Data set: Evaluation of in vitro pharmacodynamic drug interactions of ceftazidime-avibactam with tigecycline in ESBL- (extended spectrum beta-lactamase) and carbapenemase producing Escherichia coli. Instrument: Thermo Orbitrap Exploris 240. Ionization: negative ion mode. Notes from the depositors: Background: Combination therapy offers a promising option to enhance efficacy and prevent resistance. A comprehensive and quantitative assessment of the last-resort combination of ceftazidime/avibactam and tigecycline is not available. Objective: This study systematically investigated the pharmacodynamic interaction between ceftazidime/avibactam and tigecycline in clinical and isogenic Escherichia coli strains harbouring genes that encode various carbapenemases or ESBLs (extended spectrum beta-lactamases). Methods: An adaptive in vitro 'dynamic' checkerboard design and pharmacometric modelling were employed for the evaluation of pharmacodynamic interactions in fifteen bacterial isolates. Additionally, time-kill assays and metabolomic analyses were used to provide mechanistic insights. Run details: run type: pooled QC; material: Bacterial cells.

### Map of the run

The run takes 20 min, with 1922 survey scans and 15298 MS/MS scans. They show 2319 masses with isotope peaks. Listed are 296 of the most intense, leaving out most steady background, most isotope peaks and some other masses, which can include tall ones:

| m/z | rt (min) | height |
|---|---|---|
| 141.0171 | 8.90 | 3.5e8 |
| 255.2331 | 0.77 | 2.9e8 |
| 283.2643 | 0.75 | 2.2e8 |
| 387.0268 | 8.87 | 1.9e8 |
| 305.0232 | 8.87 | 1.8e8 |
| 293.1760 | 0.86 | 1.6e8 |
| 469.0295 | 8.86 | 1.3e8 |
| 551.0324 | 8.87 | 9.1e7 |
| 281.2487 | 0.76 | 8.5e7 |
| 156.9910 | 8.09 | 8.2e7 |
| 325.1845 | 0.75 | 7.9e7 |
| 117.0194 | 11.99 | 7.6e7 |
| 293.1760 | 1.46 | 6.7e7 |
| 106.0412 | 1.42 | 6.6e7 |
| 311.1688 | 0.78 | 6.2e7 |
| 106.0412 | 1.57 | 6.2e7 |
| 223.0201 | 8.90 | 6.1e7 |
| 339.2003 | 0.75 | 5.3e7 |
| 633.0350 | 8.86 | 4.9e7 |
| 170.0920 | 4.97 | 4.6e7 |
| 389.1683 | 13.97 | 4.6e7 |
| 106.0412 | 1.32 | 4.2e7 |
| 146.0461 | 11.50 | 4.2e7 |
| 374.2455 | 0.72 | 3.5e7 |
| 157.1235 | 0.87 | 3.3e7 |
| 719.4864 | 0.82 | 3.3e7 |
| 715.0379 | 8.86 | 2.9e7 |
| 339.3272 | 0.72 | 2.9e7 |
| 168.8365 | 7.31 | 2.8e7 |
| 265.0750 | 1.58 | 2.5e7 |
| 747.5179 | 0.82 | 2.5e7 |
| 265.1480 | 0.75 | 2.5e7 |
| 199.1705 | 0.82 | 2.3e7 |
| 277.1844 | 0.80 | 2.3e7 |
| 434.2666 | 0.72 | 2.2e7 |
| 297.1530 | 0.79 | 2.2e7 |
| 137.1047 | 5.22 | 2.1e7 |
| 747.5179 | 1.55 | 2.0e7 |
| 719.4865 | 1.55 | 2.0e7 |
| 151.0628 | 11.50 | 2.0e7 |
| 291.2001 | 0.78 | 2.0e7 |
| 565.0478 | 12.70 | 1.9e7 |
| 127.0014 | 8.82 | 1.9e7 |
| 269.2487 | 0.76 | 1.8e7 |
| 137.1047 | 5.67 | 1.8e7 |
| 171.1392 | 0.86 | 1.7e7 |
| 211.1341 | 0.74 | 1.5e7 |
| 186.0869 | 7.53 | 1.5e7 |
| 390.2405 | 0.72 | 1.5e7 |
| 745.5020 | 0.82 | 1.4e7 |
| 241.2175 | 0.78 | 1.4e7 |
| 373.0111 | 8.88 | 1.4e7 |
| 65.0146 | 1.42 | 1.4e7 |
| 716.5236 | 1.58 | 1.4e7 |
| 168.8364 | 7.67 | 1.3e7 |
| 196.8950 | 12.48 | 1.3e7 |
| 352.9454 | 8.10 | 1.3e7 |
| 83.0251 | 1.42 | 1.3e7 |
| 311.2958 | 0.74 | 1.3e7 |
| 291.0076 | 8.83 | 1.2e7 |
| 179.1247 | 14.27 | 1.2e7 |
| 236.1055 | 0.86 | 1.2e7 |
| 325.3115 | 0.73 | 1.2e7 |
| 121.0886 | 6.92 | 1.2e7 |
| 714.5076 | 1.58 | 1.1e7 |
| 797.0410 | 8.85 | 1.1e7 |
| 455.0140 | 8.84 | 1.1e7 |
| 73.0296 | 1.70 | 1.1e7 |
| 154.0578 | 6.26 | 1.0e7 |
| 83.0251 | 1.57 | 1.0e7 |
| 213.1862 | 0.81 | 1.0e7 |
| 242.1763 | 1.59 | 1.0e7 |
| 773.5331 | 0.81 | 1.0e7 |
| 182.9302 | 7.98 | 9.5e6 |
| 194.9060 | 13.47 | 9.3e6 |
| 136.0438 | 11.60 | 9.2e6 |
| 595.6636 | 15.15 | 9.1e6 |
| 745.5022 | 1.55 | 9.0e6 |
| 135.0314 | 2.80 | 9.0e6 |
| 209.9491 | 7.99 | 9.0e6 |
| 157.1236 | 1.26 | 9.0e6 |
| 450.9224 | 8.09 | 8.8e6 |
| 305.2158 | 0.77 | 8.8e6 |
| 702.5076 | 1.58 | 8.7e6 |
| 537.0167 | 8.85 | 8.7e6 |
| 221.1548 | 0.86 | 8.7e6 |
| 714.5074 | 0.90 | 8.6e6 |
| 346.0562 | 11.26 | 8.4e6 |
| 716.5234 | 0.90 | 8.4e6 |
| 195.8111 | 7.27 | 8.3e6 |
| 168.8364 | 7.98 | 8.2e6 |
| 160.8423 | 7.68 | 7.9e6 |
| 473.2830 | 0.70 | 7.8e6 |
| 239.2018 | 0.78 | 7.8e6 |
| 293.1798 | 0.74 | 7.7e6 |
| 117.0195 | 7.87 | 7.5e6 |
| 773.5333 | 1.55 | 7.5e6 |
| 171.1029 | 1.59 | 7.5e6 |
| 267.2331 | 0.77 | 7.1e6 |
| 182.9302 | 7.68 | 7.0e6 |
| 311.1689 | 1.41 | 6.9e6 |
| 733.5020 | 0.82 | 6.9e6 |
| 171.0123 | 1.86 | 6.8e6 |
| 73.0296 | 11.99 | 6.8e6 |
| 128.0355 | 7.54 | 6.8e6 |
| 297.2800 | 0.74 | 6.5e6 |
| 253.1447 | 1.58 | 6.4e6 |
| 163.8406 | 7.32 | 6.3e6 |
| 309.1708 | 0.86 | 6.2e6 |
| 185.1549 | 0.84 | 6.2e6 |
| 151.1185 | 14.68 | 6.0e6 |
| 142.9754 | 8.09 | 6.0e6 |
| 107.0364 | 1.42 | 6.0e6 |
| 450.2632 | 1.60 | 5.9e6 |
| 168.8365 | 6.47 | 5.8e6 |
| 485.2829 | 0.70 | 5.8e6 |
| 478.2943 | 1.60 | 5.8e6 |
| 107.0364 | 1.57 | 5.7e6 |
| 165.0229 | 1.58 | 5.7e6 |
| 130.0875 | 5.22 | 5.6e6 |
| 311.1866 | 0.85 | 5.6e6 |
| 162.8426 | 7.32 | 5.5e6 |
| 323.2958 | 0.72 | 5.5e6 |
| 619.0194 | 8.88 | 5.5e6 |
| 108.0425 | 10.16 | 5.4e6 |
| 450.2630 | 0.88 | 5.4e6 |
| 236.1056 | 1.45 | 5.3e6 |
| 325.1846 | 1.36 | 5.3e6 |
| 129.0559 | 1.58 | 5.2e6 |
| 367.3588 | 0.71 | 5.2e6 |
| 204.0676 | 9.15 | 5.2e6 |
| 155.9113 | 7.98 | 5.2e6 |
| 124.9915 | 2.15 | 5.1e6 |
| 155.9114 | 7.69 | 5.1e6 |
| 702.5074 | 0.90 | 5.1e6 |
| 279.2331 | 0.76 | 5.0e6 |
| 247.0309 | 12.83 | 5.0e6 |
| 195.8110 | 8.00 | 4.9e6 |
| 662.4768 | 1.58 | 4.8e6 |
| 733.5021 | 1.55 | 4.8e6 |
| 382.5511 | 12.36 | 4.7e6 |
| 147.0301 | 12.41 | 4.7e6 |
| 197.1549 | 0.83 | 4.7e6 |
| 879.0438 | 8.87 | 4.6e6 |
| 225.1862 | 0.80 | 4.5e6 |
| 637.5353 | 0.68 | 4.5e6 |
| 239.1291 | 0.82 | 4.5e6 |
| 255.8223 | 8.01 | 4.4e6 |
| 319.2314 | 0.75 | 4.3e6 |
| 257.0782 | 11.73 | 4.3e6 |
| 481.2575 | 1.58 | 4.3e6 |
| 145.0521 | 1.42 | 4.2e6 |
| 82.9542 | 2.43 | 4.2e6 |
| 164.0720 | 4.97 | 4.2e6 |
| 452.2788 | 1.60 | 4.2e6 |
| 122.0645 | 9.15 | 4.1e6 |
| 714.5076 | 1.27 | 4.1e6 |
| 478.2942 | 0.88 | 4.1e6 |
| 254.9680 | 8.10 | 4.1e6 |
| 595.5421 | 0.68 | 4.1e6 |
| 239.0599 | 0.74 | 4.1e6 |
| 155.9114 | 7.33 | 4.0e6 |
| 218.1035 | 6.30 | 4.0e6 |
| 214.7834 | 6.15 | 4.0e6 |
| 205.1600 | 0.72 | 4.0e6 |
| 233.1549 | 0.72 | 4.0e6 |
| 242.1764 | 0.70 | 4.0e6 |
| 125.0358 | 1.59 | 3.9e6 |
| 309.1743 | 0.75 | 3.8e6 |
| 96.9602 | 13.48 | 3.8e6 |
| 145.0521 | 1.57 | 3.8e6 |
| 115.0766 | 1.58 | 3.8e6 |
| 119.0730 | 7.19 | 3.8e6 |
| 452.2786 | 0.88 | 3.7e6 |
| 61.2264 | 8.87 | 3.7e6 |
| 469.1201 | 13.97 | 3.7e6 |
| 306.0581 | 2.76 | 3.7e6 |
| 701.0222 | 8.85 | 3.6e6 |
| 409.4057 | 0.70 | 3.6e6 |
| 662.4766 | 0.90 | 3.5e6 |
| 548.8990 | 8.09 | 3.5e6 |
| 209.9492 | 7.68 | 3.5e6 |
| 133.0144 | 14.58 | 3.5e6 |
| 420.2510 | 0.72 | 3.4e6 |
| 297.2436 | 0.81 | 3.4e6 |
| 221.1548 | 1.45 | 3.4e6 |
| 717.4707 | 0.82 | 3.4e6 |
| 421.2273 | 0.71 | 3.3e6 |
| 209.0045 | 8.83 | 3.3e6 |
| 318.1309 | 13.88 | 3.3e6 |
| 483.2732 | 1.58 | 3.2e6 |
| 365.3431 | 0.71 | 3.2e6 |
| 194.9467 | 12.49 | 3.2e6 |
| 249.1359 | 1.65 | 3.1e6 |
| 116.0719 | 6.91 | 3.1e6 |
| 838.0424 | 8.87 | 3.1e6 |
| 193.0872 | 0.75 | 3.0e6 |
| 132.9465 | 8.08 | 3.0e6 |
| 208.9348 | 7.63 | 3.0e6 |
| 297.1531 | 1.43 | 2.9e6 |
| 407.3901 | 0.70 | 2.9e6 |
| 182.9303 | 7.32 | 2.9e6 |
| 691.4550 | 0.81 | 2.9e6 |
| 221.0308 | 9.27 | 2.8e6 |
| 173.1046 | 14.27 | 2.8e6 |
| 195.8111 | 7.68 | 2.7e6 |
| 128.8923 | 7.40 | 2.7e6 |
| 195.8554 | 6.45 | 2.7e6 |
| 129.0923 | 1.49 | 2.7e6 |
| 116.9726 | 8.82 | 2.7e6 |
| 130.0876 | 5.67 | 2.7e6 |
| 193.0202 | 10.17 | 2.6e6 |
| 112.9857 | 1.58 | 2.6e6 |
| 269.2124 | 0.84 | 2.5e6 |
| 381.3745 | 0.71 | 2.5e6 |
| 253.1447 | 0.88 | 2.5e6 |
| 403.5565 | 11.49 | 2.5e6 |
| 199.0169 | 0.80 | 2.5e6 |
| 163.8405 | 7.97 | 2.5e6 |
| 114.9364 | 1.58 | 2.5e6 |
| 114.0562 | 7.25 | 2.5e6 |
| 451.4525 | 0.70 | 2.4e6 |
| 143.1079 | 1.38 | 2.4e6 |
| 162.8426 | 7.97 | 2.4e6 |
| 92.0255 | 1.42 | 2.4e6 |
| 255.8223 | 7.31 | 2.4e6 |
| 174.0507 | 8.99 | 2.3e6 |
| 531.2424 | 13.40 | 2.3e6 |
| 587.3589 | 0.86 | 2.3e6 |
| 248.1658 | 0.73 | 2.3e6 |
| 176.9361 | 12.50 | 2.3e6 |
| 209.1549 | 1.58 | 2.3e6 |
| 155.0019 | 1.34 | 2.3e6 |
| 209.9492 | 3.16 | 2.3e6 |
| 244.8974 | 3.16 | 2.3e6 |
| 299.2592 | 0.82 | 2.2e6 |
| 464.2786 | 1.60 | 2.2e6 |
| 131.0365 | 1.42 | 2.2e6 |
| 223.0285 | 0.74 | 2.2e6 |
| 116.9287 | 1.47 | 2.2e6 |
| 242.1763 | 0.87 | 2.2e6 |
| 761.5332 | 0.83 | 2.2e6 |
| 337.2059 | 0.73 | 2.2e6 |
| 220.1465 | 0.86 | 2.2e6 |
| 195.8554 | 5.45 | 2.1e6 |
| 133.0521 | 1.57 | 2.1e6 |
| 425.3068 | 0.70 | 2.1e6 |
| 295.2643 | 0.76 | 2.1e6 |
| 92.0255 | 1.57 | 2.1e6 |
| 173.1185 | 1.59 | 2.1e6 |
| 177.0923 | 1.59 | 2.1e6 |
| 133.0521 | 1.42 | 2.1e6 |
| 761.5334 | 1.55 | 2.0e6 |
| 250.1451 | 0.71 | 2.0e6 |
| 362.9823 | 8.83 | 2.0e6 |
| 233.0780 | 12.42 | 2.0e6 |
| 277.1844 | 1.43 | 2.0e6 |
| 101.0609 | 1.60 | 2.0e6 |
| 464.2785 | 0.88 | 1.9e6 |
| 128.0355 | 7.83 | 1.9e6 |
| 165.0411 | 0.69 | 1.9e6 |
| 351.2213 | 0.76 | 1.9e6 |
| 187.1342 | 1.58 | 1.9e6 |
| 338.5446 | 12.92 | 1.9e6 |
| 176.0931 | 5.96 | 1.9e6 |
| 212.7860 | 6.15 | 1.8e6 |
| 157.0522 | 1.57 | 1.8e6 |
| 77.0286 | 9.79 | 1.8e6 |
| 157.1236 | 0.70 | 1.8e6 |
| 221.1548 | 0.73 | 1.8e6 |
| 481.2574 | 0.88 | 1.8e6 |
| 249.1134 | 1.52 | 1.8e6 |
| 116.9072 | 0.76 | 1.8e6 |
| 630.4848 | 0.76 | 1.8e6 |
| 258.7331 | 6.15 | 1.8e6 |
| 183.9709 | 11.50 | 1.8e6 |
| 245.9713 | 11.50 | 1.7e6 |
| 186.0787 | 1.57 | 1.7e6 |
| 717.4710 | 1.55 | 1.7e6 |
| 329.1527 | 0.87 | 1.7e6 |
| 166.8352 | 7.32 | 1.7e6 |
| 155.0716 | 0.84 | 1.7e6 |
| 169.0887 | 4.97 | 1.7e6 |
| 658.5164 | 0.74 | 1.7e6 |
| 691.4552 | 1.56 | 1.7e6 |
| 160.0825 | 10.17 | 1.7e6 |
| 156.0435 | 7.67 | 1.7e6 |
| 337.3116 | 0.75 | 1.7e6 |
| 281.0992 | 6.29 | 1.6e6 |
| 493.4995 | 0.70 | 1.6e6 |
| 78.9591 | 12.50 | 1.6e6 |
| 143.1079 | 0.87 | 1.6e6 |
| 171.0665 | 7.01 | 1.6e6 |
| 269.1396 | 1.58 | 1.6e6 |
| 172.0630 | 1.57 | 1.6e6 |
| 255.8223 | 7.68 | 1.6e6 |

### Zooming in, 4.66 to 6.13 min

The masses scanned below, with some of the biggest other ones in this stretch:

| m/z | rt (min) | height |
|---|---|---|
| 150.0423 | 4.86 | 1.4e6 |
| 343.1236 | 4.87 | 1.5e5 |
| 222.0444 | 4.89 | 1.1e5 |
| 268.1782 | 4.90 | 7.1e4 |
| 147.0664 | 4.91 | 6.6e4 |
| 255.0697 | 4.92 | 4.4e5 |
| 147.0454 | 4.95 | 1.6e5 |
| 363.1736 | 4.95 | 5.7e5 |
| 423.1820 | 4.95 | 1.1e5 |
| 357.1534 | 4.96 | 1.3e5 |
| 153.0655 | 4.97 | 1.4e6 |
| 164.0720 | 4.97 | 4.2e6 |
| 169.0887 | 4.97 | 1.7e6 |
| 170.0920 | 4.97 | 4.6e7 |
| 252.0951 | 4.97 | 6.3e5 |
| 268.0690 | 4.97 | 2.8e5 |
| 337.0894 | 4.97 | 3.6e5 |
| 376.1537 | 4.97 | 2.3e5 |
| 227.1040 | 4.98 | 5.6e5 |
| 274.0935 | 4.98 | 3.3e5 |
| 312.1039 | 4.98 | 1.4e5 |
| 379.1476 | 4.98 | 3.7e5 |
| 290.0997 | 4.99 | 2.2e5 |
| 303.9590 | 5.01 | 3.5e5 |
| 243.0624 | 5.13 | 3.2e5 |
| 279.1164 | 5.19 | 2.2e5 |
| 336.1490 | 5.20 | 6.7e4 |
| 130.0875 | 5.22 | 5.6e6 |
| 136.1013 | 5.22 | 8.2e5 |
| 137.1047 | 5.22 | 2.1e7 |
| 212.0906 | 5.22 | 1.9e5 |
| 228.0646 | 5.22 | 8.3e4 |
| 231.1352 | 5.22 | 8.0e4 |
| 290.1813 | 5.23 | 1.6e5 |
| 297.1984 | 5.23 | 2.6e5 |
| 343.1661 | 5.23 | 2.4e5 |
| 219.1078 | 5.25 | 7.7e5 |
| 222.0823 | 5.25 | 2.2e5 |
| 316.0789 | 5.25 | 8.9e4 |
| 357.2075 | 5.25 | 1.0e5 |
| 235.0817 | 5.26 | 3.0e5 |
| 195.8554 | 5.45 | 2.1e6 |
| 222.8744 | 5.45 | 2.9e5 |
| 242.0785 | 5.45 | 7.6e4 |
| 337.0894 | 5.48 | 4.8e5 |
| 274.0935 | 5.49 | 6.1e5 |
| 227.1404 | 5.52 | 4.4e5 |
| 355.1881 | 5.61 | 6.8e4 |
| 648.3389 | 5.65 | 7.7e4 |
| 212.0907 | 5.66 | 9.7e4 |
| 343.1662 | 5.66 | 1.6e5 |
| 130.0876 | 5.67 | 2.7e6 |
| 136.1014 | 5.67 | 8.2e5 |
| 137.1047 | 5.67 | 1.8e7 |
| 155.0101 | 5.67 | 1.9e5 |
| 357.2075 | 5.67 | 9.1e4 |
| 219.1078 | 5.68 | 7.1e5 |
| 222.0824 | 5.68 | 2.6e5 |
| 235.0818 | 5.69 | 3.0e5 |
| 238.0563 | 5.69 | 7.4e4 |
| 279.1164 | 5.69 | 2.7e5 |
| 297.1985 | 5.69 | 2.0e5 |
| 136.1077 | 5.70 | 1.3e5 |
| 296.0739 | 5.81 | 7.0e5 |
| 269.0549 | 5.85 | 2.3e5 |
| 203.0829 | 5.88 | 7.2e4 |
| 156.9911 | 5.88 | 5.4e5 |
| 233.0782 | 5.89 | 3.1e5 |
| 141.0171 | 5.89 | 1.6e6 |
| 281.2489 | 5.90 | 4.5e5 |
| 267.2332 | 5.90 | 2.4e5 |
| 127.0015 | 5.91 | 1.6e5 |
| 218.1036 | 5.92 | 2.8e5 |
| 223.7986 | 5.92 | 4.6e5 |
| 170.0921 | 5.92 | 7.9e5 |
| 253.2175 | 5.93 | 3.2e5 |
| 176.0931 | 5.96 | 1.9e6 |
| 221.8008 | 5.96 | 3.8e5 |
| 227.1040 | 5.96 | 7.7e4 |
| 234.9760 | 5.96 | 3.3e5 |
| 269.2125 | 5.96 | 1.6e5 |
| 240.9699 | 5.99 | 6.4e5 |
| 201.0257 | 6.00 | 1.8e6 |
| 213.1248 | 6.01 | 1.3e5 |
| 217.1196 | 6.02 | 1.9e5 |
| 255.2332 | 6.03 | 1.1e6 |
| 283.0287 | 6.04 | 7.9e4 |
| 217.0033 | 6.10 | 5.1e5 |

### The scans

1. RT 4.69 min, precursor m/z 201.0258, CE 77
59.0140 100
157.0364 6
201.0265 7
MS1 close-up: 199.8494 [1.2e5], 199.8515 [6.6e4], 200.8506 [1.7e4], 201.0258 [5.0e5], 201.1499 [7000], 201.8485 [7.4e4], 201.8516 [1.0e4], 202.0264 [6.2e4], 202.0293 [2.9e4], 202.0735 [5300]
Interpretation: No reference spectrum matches. Candidate ion formulas, none certain: C5H13O4S2- 0.12.

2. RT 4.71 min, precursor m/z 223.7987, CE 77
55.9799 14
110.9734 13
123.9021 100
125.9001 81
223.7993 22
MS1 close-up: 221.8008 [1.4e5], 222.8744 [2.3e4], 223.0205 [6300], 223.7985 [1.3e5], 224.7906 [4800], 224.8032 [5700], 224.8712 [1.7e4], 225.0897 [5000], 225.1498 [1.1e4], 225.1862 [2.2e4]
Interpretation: Reads as inorganic or metal-containing ion.

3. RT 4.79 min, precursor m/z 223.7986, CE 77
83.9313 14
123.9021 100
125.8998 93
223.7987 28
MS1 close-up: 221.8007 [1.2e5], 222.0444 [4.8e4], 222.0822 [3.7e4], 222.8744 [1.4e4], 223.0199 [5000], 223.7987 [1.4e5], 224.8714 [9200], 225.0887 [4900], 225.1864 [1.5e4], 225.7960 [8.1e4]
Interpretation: Reads as inorganic or metal-containing ion. This scan alone may not settle the call.

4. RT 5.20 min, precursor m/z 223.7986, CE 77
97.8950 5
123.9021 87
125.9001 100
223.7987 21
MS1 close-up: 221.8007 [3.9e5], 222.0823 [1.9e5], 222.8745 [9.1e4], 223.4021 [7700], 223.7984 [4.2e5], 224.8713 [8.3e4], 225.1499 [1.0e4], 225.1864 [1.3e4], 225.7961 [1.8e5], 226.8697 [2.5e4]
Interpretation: Reads as inorganic or metal-containing ion. This scan alone may not settle the call.

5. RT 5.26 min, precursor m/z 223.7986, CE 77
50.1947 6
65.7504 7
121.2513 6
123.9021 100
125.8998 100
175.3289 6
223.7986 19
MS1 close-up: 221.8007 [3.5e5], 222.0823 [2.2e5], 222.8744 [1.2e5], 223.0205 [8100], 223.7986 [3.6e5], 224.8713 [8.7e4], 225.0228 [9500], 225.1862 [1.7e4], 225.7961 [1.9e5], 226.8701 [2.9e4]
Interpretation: Reads as inorganic or metal-containing ion. This scan alone may not settle the call.

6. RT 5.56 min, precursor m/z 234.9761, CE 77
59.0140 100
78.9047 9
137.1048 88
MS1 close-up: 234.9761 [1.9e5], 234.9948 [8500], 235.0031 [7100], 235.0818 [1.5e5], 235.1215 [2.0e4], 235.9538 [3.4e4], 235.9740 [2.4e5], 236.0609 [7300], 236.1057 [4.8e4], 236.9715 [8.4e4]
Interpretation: Reads as inorganic or metal-containing ion. This scan alone may not settle the call.

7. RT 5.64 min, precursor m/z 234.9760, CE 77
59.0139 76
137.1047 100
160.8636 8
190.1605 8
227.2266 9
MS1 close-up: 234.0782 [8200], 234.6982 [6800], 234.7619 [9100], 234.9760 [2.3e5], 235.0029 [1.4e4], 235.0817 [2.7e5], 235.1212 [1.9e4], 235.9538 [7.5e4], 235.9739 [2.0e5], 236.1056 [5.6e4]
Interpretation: Reads as inorganic or metal-containing ion. This scan alone may not settle the call. The spectrum may be mixed.

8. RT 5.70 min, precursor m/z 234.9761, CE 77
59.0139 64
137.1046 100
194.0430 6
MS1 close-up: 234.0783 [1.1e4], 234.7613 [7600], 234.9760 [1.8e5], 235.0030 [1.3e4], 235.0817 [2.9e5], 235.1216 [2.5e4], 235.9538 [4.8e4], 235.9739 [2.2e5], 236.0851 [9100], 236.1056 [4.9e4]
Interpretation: Reads as inorganic or metal-containing ion. This scan alone may not settle the call. The spectrum may be mixed.

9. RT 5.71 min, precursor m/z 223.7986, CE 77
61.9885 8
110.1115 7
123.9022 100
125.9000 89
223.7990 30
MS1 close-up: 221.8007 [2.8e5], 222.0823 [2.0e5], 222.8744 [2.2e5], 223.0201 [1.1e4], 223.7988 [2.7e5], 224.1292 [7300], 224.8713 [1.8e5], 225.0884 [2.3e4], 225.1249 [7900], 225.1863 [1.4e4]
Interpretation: Reads as inorganic or metal-containing ion.

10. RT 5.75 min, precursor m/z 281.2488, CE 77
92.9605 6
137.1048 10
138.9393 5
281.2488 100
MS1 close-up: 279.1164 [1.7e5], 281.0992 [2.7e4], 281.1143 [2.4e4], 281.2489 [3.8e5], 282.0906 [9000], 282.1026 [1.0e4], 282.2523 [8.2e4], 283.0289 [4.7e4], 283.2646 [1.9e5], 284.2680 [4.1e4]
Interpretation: Composition C18H33O2-; not identified further.

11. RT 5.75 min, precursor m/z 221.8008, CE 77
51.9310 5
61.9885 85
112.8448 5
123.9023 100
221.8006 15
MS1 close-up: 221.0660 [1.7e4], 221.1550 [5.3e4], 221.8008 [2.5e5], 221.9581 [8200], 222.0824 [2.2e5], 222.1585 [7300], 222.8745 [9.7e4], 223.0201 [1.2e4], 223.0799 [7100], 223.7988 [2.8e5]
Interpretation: Reads as inorganic or metal-containing ion.

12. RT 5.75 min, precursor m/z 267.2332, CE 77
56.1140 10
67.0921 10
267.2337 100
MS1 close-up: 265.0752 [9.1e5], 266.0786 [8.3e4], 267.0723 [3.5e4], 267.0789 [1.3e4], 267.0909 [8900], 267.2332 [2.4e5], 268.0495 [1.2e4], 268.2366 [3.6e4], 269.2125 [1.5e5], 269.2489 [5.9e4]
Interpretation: Ion formula probably C17H31O2-. This scan alone may not settle the call.

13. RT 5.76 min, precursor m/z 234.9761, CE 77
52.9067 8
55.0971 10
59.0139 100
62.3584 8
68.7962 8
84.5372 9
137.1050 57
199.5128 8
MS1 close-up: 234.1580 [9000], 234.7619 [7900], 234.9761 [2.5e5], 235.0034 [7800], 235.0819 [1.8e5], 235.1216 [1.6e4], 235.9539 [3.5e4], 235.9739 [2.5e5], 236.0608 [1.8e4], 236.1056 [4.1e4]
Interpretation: Reads as inorganic or metal-containing ion. This scan alone may not settle the call.

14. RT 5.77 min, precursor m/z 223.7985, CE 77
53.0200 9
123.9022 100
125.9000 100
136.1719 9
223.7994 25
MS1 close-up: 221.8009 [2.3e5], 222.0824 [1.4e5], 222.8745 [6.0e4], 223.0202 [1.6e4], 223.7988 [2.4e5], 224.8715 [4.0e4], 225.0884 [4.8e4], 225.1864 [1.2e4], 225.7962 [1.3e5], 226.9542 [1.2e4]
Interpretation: Reads as inorganic or metal-containing ion.

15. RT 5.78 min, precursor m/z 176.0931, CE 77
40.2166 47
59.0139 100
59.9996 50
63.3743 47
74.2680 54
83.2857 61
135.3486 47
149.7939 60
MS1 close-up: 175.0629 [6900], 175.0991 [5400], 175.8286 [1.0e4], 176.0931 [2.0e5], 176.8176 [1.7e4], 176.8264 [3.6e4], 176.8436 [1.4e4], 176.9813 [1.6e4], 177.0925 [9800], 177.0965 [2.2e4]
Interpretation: Composition C7H14NO4-; not identified further. This scan alone may not settle the call. Much of the strong signal is not assigned to this ion.

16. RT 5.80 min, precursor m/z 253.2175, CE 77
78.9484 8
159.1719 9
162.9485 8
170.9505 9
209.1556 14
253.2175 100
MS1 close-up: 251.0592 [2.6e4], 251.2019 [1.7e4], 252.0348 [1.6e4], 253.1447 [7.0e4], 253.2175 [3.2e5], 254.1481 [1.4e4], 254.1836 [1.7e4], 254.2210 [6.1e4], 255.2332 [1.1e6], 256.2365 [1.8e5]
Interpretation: Likely formula C16H30O2 ([M-H]-, ion C16H29O2-).

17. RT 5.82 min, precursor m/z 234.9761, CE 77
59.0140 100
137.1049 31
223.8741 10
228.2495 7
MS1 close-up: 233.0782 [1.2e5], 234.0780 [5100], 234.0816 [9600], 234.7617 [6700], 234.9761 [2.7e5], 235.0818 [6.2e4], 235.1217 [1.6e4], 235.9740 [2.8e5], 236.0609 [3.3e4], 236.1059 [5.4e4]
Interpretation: Reads as inorganic or metal-containing ion. This scan alone may not settle the call.

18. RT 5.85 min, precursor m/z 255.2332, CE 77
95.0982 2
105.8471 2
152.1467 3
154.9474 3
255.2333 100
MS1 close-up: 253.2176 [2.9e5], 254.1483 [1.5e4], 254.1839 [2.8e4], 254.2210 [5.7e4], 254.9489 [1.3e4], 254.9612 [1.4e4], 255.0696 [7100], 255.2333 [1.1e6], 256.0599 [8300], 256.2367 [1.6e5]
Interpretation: Composition C16H31O2-; not identified further.

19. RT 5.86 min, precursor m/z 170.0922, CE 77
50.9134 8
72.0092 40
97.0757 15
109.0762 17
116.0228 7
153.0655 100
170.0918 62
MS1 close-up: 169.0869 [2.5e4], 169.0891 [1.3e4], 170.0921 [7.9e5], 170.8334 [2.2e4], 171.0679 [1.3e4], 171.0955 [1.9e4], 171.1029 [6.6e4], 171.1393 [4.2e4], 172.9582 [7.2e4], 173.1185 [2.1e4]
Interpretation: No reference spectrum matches. Formula: undetermined. Neutral losses: NH3 to 153.0655.

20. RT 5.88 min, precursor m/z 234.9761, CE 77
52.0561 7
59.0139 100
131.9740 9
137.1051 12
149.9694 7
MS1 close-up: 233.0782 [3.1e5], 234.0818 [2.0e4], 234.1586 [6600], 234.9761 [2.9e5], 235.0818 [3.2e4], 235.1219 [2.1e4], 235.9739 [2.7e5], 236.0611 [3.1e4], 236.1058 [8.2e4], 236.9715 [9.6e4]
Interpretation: Reads as inorganic or metal-containing ion. This scan alone may not settle the call.

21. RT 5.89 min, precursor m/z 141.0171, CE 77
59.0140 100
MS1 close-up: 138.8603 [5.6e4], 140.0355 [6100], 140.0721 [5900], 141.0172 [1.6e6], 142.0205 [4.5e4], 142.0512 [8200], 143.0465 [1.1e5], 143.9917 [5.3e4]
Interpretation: Ion formula probably C4H6NaO4-. Another ion of the same compound would help confirm this.
Peak assignments: 59.0140 = C2H3O2- loss of C2H3NaO2

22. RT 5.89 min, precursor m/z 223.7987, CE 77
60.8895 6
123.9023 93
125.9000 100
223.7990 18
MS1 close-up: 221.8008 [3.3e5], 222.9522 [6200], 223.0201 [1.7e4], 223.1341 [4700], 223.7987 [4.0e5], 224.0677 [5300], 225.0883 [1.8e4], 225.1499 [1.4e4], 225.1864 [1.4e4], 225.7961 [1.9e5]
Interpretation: Reads as inorganic or metal-containing ion. This scan alone may not settle the call.

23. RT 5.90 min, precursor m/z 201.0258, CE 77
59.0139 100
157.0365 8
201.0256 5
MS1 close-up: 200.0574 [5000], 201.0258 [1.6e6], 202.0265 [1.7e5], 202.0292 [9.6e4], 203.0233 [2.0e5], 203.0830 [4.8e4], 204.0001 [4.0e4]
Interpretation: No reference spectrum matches. Candidate ion formulas, none certain: C5H13O4S2- 0.17.

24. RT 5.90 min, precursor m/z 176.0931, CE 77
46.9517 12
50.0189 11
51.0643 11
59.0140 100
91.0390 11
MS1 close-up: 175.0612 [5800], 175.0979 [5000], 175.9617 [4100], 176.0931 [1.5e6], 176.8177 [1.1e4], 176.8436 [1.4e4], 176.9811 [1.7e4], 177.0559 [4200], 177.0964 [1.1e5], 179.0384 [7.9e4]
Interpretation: Composition C7H14NO4-; not identified further.
Peak assignments: 59.0140 = C2H3O2- loss of C5H11NO2

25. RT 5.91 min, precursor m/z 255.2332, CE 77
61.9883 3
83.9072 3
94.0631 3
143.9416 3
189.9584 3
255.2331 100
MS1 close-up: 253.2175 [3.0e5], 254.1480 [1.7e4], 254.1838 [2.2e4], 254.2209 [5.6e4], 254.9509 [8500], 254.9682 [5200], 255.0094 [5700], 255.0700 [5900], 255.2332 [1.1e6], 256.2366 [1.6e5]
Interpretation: Composition C16H31O2-; not identified further.

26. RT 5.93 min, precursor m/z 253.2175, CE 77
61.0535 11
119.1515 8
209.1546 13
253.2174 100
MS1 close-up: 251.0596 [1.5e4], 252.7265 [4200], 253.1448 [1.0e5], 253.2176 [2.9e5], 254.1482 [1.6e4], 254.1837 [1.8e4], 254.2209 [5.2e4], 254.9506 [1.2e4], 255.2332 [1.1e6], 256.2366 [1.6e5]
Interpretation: Likely formula C16H30O2 ([M-H]-, ion C16H29O2-).

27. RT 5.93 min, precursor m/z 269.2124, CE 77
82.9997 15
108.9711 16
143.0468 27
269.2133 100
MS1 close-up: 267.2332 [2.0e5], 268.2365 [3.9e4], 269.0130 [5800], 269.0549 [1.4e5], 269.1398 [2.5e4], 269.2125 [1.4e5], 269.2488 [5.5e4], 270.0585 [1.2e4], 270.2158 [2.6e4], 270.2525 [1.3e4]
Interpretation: Ion formula probably C16H29O3-. This scan alone may not settle the call. The spectrum may be mixed.

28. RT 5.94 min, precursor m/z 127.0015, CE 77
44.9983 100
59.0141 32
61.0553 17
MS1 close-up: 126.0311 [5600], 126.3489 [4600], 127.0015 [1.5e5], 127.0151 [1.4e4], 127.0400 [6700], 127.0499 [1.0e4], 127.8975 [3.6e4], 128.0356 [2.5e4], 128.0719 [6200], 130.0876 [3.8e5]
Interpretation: Probably not a sample metabolite as such: salt cluster ion, C3H4O4Na-. This scan alone may not settle the call.

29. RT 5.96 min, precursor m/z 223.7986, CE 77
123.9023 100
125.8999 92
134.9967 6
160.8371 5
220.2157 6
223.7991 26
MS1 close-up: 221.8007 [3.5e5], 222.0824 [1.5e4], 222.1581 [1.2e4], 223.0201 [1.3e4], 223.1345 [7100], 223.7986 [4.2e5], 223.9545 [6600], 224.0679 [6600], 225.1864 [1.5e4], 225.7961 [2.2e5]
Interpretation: Reads as inorganic or metal-containing ion.

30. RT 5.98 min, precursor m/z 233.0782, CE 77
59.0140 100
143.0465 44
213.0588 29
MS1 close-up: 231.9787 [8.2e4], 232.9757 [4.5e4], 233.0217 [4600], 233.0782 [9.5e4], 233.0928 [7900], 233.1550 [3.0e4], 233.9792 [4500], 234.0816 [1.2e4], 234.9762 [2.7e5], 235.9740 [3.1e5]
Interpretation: Likely formula C8H14N2O6 ([M-H]-, ion C8H13N2O6-). The spectrum may be mixed.
Peak assignments: 59.0140 = C2H3O2- loss of C6H10N2O4 | 143.0465 = C5H7N2O3- loss of C3H6O3

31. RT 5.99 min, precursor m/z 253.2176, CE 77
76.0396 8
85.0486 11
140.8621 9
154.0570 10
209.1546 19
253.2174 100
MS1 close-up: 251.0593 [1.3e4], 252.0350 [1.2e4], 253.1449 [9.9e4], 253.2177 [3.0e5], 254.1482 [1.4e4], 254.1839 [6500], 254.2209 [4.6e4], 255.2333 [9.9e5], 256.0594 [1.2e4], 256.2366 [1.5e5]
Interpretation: Likely formula C16H30O2 ([M-H]-, ion C16H29O2-).

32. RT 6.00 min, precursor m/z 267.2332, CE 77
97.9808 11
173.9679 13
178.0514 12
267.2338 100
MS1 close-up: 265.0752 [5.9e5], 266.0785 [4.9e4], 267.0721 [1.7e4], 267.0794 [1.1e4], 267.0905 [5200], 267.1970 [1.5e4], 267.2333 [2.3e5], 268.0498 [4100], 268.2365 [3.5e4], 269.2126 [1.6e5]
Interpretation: Composition C17H31O2-; not identified further.

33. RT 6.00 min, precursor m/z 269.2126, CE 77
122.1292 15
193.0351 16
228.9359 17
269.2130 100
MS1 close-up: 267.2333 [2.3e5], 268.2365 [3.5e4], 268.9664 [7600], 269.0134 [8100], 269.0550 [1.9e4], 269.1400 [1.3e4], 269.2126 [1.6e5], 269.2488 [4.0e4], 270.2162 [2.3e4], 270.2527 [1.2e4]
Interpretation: Ion formula probably C16H29O3-.

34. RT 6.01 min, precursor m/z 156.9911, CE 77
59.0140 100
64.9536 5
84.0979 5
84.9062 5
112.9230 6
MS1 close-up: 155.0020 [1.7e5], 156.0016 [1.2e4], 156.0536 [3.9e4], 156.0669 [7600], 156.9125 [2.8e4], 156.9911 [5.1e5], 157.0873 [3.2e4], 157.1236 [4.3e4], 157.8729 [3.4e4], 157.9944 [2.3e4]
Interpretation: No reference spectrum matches. Formula: undetermined. Neutral losses: H3PO4 to 59.0140.

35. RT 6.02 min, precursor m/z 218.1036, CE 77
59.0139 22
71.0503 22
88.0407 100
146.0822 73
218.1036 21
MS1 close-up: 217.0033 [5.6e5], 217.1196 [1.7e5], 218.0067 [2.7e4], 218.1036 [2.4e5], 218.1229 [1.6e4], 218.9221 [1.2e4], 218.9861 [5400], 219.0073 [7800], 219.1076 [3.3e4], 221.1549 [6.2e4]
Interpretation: [M-H]- of C9H17NO5, probably pantothenic acid, CC(C)(CO)C(O)C(=O)NCCC(=O)O.
Peak assignments: 59.0139 = C2H3O2- acetate or sugar cross-ring ion | 71.0503 = C4H7O- from *C(C)(C)CO | 88.0407 = C3H6NO2- loss of C6H10O3 | 146.0822 = C6H12NO3- from *NC(=O)C(O)C(C)(C)CO | 218.1036 = precursor
Chance of each structure for C9H17NO5 [M-H]-: 89% pantothenic acid, CC(C)(CO)C(O)C(=O)NCCC(=O)O | 11% something else

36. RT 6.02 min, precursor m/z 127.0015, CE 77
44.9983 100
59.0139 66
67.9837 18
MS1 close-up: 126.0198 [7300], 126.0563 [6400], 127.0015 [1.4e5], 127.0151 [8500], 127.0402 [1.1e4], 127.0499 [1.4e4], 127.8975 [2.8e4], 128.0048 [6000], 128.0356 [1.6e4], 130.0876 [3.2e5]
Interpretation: Probably not a sample metabolite as such: salt cluster ion, C3H4O4Na-. This scan alone may not settle the call.

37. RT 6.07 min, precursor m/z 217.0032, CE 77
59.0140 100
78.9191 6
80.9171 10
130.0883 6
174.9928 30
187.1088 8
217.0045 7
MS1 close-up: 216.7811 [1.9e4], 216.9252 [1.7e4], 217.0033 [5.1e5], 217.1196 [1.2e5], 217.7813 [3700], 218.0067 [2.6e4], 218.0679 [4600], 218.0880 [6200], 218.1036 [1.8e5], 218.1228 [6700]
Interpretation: Ion formula probably C4H9O8S-. Another ion of the same compound would help confirm this.
Peak assignments: 59.0140 = C2H3O2- loss of C2H6O6S | 174.9928 = C2H7O7S- loss of C2H2O | 217.0045 = precursor

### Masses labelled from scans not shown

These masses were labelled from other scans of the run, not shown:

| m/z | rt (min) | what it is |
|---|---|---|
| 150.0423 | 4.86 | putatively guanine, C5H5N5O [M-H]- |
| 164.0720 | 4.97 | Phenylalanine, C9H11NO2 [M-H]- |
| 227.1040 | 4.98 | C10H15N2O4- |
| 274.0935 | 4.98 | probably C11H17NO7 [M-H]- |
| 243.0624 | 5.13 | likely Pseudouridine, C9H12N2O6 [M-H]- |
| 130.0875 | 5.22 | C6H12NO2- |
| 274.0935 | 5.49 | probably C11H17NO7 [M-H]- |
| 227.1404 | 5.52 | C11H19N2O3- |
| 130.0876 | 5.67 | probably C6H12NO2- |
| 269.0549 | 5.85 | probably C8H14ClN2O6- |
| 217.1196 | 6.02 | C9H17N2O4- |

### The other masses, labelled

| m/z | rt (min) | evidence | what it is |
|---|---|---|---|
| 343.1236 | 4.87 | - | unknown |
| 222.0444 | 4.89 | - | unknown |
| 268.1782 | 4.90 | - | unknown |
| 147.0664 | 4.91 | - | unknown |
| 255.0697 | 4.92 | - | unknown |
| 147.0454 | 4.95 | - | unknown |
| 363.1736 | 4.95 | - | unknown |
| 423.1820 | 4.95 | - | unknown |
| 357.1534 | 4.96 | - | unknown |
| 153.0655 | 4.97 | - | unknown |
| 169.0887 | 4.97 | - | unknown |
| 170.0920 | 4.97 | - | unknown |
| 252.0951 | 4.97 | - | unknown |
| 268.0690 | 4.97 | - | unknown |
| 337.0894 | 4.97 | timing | probably [M+NO3]- of the molecule that gives 274.0935 (C11H17NO7) |
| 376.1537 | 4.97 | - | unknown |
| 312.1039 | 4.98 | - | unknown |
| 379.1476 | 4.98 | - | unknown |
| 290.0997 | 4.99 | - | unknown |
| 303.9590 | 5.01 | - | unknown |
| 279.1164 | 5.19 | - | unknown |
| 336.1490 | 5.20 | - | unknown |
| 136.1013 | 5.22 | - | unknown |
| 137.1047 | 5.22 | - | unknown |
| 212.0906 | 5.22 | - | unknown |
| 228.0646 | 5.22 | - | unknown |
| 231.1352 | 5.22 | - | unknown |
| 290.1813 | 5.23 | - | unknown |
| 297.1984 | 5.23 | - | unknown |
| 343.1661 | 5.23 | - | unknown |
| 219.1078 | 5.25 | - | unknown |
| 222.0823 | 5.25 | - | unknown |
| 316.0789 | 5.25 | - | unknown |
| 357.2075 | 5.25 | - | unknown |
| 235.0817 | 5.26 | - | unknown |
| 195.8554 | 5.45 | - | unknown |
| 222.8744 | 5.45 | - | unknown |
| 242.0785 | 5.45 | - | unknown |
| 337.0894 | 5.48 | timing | probably [M+NO3]- of the molecule that gives 274.0935 (C11H17NO7) |
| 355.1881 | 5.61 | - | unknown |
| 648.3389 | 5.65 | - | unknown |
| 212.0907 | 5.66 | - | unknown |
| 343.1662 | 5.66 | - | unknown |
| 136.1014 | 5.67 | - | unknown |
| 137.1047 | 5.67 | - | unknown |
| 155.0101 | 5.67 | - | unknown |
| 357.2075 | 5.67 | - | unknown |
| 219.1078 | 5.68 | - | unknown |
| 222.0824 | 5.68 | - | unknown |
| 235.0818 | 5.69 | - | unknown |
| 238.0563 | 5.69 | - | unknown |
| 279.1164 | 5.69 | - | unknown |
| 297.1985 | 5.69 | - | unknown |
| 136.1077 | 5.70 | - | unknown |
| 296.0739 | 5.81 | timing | probably [M+NO3]- of the molecule that gives 269.0549 (C8H14N2O6) |
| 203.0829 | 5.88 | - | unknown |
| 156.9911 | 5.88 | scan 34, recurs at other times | unknown (perhaps background, or a peak's tail) |
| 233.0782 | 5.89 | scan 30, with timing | probably [M-H]- of the molecule that gives 269.0549 (C8H14N2O6) |
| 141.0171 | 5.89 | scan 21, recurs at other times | tentatively C4H6NaO4- (perhaps background, or a peak's tail) |
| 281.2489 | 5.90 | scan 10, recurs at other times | probably C18H33O2- (perhaps background, or a peak's tail) |
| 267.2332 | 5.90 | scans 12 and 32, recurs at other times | tentatively C17H31O2- (perhaps background, or a peak's tail) |
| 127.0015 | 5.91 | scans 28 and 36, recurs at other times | probably a salt cluster ion (perhaps background, or a peak's tail) |
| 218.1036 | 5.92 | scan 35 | likely pantothenic acid, C9H17NO5 [M-H]- |
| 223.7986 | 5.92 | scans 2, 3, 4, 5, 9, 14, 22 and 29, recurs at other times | probably an inorganic or metal-containing ion (perhaps background, or a peak's tail) |
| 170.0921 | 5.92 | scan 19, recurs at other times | unknown (perhaps background, or a peak's tail) |
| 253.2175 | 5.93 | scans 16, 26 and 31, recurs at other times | probably C16H30O2 [M-H]- (perhaps background, or a peak's tail) |
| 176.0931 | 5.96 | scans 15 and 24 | probably C7H14NO4- (the spectrum may be mixed) |
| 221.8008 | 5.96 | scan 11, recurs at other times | probably an inorganic or metal-containing ion (perhaps background, or a peak's tail) |
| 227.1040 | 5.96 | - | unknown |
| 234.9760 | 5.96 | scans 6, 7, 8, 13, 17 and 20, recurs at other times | probably an inorganic or metal-containing ion (perhaps background, or a peak's tail) |
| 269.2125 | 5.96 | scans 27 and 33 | tentatively C16H29O3- (the spectrum may be mixed) |
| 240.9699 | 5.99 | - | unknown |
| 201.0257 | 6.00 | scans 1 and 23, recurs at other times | unknown (perhaps background, or a peak's tail) |
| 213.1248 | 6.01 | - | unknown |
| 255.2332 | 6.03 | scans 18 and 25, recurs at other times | probably C16H31O2- (perhaps background, or a peak's tail) |
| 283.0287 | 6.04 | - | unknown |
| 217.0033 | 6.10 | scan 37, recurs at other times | tentatively C4H9O8S- (perhaps background, or a peak's tail) |

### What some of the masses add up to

- At 4.98 min, 2 masses probably come from one molecule, C11H17NO7: 274.0935 [M-H]- and 337.0894 [M+NO3]-.
- At 5.49 min, 2 masses probably come from one molecule, C11H17NO7: 274.0935 [M-H]- and 337.0894 [M+NO3]-.
- At 5.85 min, 3 masses probably come from one molecule, C8H14N2O6: 269.0549 [M+Cl]-, 233.0782 [M-H]- and 296.0739 [M+NO3]-.